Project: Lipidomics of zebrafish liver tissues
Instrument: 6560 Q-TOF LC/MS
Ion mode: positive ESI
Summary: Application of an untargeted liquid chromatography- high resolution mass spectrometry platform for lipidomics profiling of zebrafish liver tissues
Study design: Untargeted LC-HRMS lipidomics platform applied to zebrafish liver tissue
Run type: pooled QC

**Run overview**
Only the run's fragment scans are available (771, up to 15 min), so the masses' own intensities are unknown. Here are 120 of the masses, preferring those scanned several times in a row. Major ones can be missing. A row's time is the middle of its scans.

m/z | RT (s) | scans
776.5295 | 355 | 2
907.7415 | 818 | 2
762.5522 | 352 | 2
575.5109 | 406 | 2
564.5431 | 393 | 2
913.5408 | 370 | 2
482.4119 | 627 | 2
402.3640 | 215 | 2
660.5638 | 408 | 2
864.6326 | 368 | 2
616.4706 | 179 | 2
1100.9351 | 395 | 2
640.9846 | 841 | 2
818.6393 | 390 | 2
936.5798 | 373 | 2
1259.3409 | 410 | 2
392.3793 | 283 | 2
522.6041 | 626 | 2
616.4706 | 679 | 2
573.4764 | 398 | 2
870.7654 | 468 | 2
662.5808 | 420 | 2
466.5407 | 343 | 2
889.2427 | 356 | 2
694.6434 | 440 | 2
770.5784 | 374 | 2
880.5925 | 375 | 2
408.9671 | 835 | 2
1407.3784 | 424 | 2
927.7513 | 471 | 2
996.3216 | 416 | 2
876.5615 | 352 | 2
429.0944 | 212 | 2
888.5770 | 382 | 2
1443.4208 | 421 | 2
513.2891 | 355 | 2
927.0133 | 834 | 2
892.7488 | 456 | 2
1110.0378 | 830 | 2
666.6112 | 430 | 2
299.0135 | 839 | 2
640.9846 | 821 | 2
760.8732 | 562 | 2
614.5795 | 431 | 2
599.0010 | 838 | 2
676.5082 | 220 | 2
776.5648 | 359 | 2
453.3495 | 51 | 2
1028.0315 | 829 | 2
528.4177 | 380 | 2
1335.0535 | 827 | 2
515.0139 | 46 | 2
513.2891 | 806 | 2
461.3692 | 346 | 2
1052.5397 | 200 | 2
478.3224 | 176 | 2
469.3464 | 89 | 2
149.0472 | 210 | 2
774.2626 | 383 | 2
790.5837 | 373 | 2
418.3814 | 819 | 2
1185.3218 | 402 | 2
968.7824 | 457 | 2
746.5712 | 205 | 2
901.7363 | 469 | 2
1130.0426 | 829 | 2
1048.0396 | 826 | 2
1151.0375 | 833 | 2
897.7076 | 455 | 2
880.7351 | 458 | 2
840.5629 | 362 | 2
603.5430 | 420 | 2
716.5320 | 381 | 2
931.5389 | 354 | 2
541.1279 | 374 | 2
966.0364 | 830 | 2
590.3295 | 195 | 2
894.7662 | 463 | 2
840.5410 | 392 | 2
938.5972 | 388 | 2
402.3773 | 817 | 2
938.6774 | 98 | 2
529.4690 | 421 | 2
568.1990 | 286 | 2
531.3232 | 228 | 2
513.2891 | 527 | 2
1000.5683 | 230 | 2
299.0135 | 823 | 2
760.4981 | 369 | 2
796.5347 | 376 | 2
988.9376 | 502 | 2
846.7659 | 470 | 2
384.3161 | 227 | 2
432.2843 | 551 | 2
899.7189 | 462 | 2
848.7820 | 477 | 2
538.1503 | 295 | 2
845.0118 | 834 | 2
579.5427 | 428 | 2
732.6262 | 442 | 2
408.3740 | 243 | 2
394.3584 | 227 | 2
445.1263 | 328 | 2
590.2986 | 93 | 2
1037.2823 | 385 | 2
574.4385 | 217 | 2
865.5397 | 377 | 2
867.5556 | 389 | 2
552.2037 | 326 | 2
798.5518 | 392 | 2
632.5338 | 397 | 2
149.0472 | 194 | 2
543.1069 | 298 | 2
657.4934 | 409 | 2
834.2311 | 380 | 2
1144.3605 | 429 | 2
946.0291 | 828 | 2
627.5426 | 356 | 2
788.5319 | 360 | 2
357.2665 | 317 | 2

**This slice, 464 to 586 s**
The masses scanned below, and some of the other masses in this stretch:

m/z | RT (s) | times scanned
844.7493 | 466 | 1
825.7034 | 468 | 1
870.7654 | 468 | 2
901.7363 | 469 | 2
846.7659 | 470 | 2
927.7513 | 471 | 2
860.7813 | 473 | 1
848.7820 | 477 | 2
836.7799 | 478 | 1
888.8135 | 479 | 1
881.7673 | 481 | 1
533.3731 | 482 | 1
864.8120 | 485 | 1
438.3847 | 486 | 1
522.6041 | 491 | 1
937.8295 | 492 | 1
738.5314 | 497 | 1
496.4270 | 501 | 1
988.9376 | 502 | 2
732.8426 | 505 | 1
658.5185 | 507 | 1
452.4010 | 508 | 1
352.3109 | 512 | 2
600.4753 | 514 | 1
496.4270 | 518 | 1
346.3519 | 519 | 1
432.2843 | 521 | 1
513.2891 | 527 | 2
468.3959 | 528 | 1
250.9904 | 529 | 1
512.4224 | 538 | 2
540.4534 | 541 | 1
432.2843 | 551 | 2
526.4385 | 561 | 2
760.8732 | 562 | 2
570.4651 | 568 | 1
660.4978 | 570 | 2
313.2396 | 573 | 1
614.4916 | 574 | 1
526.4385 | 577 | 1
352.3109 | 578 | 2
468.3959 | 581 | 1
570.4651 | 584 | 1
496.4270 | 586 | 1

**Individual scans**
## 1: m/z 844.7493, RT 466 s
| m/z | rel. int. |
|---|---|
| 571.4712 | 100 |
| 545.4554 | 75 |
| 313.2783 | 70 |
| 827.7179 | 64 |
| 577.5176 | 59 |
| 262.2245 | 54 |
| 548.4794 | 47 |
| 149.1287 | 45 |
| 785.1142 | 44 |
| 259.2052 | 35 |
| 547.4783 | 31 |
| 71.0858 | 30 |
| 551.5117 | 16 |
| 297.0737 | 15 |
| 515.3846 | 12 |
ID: Ion formula probably C53H98NO6+. Class: Glycerolipids.
Fragment ions:
m/z 71.0858 C5H11+
m/z 259.2052 C18H27O+
m/z 545.4554 C35H61O4+
m/z 548.4794 C35H64O4+•
m/z 571.4712 C37H63O4+
m/z 577.5176 C37H69O4+

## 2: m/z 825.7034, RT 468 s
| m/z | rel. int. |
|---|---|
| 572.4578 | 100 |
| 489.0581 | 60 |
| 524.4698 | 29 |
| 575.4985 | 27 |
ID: Ion formula probably C53H93O6+.

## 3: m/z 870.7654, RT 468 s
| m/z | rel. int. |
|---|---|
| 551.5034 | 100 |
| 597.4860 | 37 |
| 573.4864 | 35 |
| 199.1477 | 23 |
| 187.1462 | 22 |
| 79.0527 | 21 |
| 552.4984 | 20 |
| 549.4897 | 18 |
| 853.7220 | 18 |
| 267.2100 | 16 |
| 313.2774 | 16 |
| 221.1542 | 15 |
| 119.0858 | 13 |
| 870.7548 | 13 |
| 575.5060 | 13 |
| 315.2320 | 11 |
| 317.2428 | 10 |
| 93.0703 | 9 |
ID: Ion formula probably C55H100NO6+. Class: Glycerolipids.
Fragment ions:
m/z 93.0703 C7H9+
m/z 119.0858 C9H11+
m/z 199.1477 C15H19+
m/z 221.1542 C14H21O2+
m/z 267.2100 C20H27+
m/z 313.2774 C22H35N+•
m/z 315.2320 C21H31O2+
m/z 551.5034 C35H67O4+
m/z 552.4984 C34H66NO4+
m/z 573.4864 C37H65O4+
m/z 575.5060 C37H67O4+
m/z 597.4860 C39H65O4+
m/z 853.7220 C55H97O6+ loss of NH3
m/z 870.7548 precursor

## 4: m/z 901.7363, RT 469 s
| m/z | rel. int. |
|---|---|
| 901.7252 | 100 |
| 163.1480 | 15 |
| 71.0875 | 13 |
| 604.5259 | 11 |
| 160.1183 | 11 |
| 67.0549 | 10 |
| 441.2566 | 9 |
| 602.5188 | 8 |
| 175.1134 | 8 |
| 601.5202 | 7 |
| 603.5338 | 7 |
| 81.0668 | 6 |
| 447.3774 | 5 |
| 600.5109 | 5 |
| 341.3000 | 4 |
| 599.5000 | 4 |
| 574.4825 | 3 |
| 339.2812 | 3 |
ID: Ion formula probably C59H97O6+.

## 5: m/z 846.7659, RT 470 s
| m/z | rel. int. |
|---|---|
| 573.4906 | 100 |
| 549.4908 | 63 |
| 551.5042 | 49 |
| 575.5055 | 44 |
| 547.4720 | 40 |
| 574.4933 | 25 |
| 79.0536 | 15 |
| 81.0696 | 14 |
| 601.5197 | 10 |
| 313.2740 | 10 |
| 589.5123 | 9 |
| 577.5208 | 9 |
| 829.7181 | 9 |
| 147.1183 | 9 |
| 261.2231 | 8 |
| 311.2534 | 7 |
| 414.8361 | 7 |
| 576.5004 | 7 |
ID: Lipid: TG 50:3 (C53H96O6, [M+NH4]+). Only the total of carbons and double bonds is known.
Fragment ions:
m/z 79.0536 C6H7+
m/z 81.0696 C6H9+
m/z 313.2740 C19H37O3+
m/z 547.4720 C35H63O4+
m/z 549.4908 C35H65O4+
m/z 551.5042 C35H67O4+
m/z 573.4906 C37H65O4+
m/z 575.5055 C37H67O4+
m/z 577.5208 C37H69O4+
m/z 601.5197 C39H69O4+

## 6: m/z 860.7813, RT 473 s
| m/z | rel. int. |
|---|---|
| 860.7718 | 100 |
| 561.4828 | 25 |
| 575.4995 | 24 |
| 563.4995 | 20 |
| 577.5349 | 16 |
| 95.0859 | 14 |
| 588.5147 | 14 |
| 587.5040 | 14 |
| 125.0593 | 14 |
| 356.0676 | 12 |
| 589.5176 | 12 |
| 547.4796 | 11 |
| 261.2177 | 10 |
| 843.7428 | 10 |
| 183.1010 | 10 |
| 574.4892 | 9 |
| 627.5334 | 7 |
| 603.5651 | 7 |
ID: Ion formula probably C54H102NO6+. Class: Glycerolipids.
Fragment ions:
m/z 95.0859 C7H11+
m/z 125.0593 C7H9O2+
m/z 183.1010 C10H15O3+
m/z 563.4995 C36H67O4+
m/z 575.4995 C37H67O4+
m/z 587.5040 C38H67O4+
m/z 589.5176 C38H69O4+
m/z 843.7428 C54H99O6+ loss of NH3
m/z 860.7718 precursor

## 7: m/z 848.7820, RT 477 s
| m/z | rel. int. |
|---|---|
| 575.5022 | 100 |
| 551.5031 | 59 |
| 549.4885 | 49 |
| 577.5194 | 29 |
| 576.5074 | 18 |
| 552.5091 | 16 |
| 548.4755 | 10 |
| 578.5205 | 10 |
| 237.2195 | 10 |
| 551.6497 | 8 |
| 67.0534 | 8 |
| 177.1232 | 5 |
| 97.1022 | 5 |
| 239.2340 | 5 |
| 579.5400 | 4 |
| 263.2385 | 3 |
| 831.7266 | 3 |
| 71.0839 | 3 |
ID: Ion formula probably C53H102NO6+.
Fragment ions:
m/z 67.0534 C5H7+
m/z 237.2195 C16H29O+
m/z 549.4885 C35H65O4+
m/z 551.5031 C35H67O4+
m/z 575.5022 C37H67O4+
m/z 577.5194 C37H69O4+

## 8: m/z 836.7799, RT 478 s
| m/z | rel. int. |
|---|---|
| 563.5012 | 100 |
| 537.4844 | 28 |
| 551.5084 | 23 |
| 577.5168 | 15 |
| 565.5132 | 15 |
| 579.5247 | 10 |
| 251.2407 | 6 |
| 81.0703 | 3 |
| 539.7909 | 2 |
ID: Level 3: TG 49:1 | C52H98O6 | [M+NH4]+. Sum composition; the individual chains are not resolved.
Fragment ions:
m/z 537.4844 C34H65O4+
m/z 563.5012 C36H67O4+
m/z 577.5168 C37H69O4+

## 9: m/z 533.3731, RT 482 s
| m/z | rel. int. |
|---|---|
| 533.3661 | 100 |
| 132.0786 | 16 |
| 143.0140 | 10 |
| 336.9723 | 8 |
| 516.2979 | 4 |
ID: Ion formula probably C26H54NaO9+. This ion alone may not settle the call.

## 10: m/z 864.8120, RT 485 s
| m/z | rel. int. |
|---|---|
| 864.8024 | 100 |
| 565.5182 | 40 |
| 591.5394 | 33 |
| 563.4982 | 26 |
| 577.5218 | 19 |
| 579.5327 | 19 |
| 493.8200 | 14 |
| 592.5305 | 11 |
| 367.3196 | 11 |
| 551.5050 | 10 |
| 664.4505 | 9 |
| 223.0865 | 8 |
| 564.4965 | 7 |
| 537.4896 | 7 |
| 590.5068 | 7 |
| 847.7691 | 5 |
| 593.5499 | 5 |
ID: Ion formula C54H106NO6+; adduct and structure open. Class: Glycerolipids.
Fragment ions:
m/z 367.3196 C23H43O3+
m/z 537.4896 C34H65O4+
m/z 551.5050 C35H67O4+
m/z 564.4965 C35H66NO4+
m/z 565.5182 C36H69O4+
m/z 577.5218 C37H69O4+
m/z 579.5327 C37H71O4+
m/z 592.5305 C37H70NO4+
m/z 593.5499 C38H73O4+
m/z 847.7691 C54H103O6+ loss of NH3
m/z 864.8024 precursor

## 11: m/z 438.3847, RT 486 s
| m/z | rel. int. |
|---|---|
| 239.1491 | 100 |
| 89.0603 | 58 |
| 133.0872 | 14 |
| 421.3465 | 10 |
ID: Ion C23H52NO6+, likely [M+NH4]+ of C23H48O6; structure open. Class: Organooxygen compounds.
Possible structures for C23H48O6 [M+NH4]+ (probability):
0.15 2-[2-[2-[2-(2-tridecoxyethoxy)ethoxy]ethoxy]ethoxy]ethanol, CCCCCCCCCCCCCOCCOCCOCCOCCOCCO
0.05 CCCCCCCCCCCC(C)OCCOCCOCCOCCOCCO (in silico)
0.80 other
Fragment ions:
m/z 239.1491 C10H23O6+ loss of C13H29N

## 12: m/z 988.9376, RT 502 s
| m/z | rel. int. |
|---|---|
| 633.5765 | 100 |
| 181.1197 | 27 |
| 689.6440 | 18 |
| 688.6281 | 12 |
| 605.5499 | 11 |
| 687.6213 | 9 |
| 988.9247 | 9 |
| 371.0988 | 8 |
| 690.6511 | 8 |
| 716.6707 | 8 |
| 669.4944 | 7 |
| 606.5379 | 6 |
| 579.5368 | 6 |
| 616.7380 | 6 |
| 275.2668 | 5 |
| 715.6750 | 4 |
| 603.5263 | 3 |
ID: Ion formula probably C63H122NO6+. A better scan would help confirm this.

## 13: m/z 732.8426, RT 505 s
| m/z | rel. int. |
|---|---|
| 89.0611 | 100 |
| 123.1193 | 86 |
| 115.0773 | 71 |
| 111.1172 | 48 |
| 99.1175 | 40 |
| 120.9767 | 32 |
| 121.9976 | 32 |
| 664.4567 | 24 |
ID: Low-mass fragments fit 111.1172 C8H15+, 99.1175 C7H15+.

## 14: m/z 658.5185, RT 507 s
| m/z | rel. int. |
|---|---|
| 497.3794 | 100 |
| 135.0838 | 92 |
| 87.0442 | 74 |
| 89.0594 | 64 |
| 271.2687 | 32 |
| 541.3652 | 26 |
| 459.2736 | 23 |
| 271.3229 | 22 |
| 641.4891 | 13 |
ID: Losses from the precursor: NH3 to 641.4891. Low-mass fragments fit 89.0594 C4H9O2+, 87.0442 C4H7O2+. Commonly read as 89.0594 (polyethylene glycol unit), though other structures fit.

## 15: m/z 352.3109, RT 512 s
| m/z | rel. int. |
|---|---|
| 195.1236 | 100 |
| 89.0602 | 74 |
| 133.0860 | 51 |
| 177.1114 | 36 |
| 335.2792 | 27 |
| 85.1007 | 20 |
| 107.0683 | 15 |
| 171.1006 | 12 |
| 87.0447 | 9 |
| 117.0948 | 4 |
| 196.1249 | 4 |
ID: Low-mass fragments fit 89.0602 C4H9O2+, 87.0447 C4H7O2+, 85.1007 C6H13+. Commonly read as 89.0602 (polyethylene glycol unit), though other structures fit.

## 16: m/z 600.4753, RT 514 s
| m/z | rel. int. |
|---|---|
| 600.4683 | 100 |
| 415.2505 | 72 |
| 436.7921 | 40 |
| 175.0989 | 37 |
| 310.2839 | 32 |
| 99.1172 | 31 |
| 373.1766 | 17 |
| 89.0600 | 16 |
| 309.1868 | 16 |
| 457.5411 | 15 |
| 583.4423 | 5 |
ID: Low-mass fragments fit 99.1172 C7H15+, 89.0600 C4H9O2+. Commonly read as 89.0600 (polyethylene glycol unit), though other structures fit.

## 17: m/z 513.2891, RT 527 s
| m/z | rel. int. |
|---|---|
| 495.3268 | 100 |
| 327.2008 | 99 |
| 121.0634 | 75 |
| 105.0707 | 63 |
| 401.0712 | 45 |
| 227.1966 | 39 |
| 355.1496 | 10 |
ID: Ion formula probably C28H42NaO7+. This ion alone may not settle the call.

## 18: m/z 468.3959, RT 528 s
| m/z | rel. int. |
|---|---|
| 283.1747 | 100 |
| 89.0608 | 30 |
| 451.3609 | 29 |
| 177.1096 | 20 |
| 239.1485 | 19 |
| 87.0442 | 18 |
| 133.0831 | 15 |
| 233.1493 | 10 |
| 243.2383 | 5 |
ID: [M+NH4]+ of C24H50O7; a weak lead is Hexaethylene glycol monododecyl ether, CCCCCCCCCCCCOCCOCCOCCOCCOCCOCCO or something close to it. Class: Organooxygen compounds.
Possible structures for C24H50O7 [M+NH4]+ (probability):
0.27 Hexaethylene glycol monododecyl ether, CCCCCCCCCCCCOCCOCCOCCOCCOCCOCCO
0.04 CCCCCCCCCCC(C)OCCOCCOCCOCCOCCOCCO (in silico)
0.03 CCCCCCCC(CCCC)OCCOCCOCCOCCOCCOCCO
0.66 other
Fragment ions:
m/z 87.0442 C4H7O2+
m/z 239.1485 C10H23O6+
m/z 283.1747 C12H27O7+ loss of C12H27N
m/z 451.3609 C24H51O7+ loss of NH3

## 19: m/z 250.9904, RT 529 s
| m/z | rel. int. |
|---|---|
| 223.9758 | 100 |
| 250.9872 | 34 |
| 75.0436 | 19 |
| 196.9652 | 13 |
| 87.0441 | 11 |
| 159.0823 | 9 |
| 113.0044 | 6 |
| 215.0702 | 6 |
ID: Likely inorganic or metal-containing ion. A better scan would help confirm this.

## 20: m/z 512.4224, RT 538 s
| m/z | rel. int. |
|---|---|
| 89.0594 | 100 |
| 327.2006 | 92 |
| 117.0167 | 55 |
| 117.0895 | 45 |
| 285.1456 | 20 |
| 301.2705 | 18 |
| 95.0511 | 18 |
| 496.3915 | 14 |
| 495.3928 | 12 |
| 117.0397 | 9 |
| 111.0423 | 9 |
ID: Losses from the precursor: NH3 to 495.3928. Low-mass fragments fit 89.0594 C4H9O2+. Commonly read as 89.0594 (polyethylene glycol unit), though other structures fit.

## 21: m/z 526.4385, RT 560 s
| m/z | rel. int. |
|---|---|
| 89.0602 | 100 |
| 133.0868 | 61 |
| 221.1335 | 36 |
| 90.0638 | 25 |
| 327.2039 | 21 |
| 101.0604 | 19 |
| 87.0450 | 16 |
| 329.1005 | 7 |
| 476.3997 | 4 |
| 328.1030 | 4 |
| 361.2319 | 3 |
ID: Ion C27H60NO8+, likely [M+NH4]+ of C27H56O8; structure open. Class: Organooxygen compounds.
Possible structures for C27H56O8 [M+NH4]+ (probability):
0.11 CCCCCCCCCCCCCOCCOCCOCCOCCOCCOCCOCCO
0.06 CCCCCCCCCCCC(C)OCCOCCOCCOCCOCCOCCOCCO (in silico)
0.83 other
Fragment ions:
m/z 87.0450 C4H7O2+
m/z 101.0604 C5H9O2+

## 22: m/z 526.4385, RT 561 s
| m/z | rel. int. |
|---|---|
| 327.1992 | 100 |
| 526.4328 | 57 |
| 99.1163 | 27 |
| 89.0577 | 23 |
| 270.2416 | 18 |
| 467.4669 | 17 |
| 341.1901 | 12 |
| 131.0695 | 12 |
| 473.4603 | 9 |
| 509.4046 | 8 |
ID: Ion C27H60NO8+, likely [M+NH4]+ of C27H56O8; structure open. A better scan would help confirm this.
Possible structures for C27H56O8 [M+NH4]+ (probability):
0.08 CCCCCCCCCCCCCOCCOCCOCCOCCOCCOCCOCCO
0.07 CCCCCCCCCCCC(C)OCCOCCOCCOCCOCCOCCOCCO (in silico)
0.03 CC(C)CCCCCCCCCCOCCOCCOCCOCCOCCOCCOCCO
0.03 CCCCC(CCCC)(CCCC)OCCOCCOCCOCCOCCOCCOCCO
0.79 other
Fragment ions:
m/z 99.1163 C7H15+
m/z 131.0695 C6H11O3+
m/z 270.2416 C16H32NO2+
m/z 327.1992 C14H31O8+ loss of C13H29N
m/z 509.4046 C27H57O8+ loss of NH3
m/z 526.4328 precursor

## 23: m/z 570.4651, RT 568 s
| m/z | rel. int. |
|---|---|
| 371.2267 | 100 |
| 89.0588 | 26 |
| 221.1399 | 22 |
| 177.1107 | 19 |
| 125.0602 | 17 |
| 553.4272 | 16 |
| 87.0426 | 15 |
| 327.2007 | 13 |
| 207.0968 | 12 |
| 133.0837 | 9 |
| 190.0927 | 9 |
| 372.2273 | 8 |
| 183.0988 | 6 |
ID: Ion formula C29H64NO9+; adduct and structure open.
Fragment ions:
m/z 89.0588 C4H9O2+
m/z 125.0602 C7H9O2+
m/z 177.1107 C8H17O4+
m/z 221.1399 C13H19NO2+•
m/z 327.2007 C14H31O8+
m/z 371.2267 C16H35O9+ loss of C13H29N
m/z 553.4272 C29H61O9+ loss of NH3

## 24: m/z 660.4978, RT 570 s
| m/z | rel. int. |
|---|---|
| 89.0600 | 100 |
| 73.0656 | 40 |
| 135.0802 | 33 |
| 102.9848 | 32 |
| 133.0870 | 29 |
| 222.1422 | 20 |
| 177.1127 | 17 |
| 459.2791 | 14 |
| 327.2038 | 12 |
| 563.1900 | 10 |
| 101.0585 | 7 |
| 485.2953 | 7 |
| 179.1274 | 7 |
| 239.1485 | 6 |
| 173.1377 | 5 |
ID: Low-mass fragments fit 89.0600 C4H9O2+, 73.0656 C4H9O+. Commonly read as 89.0600 (polyethylene glycol unit), though other structures fit.

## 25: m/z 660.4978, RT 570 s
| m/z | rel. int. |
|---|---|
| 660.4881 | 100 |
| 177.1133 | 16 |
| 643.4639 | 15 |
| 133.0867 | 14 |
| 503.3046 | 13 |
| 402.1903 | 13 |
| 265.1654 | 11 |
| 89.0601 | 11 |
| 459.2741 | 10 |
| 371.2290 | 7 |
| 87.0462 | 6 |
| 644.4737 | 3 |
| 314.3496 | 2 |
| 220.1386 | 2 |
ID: Losses from the precursor: NH3 to 643.4639. Low-mass fragments fit 133.0867 C6H13O3+, 89.0601 C4H9O2+. Commonly read as 133.0867 (polyethylene glycol unit), 89.0601 (polyethylene glycol unit), though other structures fit.

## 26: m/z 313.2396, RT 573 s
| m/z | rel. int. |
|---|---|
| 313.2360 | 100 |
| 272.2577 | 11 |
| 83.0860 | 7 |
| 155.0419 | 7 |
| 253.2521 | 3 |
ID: Ion formula probably C18H33O4+. A better scan would help confirm this.

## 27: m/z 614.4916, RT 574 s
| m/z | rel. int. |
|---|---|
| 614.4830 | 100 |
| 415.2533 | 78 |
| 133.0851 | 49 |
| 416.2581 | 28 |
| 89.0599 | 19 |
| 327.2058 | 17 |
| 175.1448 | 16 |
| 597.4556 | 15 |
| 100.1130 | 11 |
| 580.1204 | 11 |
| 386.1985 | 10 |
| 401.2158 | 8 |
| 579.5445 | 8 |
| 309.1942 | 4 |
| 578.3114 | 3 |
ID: Ion formula probably C31H68NO10+. A better scan would help confirm this.
Fragment ions:
m/z 89.0599 C4H9O2+
m/z 133.0851 C6H13O3+
m/z 327.2058 C17H29NO5+•
m/z 415.2533 C18H39O10+ loss of C13H29N
m/z 597.4556 C31H65O10+ loss of NH3
m/z 614.4830 precursor

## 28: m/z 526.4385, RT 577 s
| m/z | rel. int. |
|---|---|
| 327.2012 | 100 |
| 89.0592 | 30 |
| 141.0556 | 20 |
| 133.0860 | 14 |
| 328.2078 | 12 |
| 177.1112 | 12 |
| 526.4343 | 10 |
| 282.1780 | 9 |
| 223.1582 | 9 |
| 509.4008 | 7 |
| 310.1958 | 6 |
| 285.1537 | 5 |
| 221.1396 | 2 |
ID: Ion C27H60NO8+, likely [M+NH4]+ of C27H56O8; structure open. Class: Organooxygen compounds.
Fragment ions:
m/z 285.1537 C11H25O8+
m/z 327.2012 C14H31O8+ loss of C13H29N
m/z 509.4008 C27H57O8+ loss of NH3
m/z 526.4343 precursor

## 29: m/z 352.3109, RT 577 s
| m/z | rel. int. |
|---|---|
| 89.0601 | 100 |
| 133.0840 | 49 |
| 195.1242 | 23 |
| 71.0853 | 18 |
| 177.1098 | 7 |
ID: Low-mass fragments fit 89.0601 C4H9O2+, 71.0853 C5H11+. Commonly read as 89.0601 (polyethylene glycol unit), though other structures fit.

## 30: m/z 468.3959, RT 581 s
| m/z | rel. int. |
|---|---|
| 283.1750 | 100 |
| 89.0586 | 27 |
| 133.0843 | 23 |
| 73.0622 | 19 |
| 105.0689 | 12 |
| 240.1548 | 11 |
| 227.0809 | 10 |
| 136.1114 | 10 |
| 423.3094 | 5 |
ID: Ion C24H54NO7+, likely [M+NH4]+ of C24H50O7; structure open. Class: Organooxygen compounds.
Possible structures for C24H50O7 [M+NH4]+ (probability):
0.17 Hexaethylene glycol monododecyl ether, CCCCCCCCCCCCOCCOCCOCCOCCOCCOCCO
0.08 CCCCCCCCCCC(C)OCCOCCOCCOCCOCCOCCO (in silico)
0.75 other
Fragment ions:
m/z 105.0689 C8H9+
m/z 283.1750 C12H27O7+ loss of C12H27N

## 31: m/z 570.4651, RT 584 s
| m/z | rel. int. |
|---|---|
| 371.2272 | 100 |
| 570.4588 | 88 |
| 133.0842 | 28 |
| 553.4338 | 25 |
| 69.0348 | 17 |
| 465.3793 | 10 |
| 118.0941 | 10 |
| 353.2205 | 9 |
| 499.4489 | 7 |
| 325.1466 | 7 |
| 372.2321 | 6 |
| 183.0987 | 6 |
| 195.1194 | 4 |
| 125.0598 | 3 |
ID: Ion C29H64NO9+, likely [M+NH4]+ of C29H60O9; structure open. A better scan would help confirm this.
Possible structures for C29H60O9 [M+NH4]+ (probability):
0.19 CCCCCCCCCCCC(C)OCCOCCOCCOCCOCCOCCOCCOCCO
0.10 CCCCCCCCCCCCCOCCOCCOCCOCCOCCOCCOCCOCCO
0.03 CCCCCCCCCCC(CC)OCCOCCOCCOCCOCCOCCOCCOCCO (in silico)
0.68 other
Fragment ions:
m/z 371.2272 C16H35O9+ loss of C13H29N
m/z 465.3793 C25H53O7+ loss of C4H11NO2
m/z 553.4338 C29H61O9+ loss of NH3
m/z 570.4588 precursor

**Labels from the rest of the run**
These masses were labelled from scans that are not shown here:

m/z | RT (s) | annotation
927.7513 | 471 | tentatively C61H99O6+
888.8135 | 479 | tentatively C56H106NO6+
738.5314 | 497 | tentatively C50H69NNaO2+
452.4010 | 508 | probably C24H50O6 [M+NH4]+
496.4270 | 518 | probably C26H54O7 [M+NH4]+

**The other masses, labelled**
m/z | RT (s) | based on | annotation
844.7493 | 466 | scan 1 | tentatively C53H98NO6+
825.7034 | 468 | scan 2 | tentatively C53H93O6+
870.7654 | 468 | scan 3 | tentatively C55H100NO6+
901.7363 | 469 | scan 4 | tentatively C59H97O6+
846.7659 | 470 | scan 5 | TG 50:3, C53H96O6 [M+NH4]+
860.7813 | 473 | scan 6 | tentatively C54H102NO6+
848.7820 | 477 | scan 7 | tentatively C53H102NO6+
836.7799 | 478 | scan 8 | TG 49:1, C52H98O6 [M+NH4]+
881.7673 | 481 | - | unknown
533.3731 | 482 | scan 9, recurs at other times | tentatively C26H54NaO9+ (perhaps background, or a peak's tail)
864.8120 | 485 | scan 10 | C54H106NO6+
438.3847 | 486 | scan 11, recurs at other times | probably C23H48O6 [M+NH4]+ (perhaps background, or a peak's tail)
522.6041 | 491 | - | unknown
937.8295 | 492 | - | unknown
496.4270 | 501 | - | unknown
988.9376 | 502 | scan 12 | tentatively C63H122NO6+
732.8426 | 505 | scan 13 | unknown
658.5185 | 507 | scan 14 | unknown
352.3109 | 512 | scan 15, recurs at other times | unknown (perhaps background, or a peak's tail)
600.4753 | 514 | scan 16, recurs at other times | unknown (perhaps background, or a peak's tail)
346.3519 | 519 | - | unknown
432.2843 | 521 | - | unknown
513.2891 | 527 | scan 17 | tentatively C28H42NaO7+
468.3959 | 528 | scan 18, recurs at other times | tentatively Hexaethylene glycol monododecyl ether or an isomer, C24H50O7 [M+NH4]+, usually a lab contaminant (perhaps background, or a peak's tail)
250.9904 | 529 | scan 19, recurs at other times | probably an inorganic or metal-containing ion (perhaps background, or a peak's tail)
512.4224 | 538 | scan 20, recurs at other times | unknown (perhaps background, or a peak's tail)
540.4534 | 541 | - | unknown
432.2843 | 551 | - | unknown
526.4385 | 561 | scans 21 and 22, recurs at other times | probably C27H56O8 [M+NH4]+ (perhaps background, or a peak's tail)
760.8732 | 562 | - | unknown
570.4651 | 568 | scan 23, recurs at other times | C29H64NO9+ (perhaps background, or a peak's tail)
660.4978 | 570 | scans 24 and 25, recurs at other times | unknown (perhaps background, or a peak's tail)
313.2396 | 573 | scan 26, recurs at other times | tentatively C18H33O4+ (perhaps background, or a peak's tail)
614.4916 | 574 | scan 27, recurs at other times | tentatively C31H68NO10+ (perhaps background, or a peak's tail)
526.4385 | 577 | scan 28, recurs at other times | probably C27H56O8 [M+NH4]+ (perhaps background, or a peak's tail)
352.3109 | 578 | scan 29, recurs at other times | unknown (perhaps background, or a peak's tail)
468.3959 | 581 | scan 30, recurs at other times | probably C24H50O7 [M+NH4]+ (perhaps background, or a peak's tail)
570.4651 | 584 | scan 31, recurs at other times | probably C29H60O9 [M+NH4]+ (perhaps background, or a peak's tail)
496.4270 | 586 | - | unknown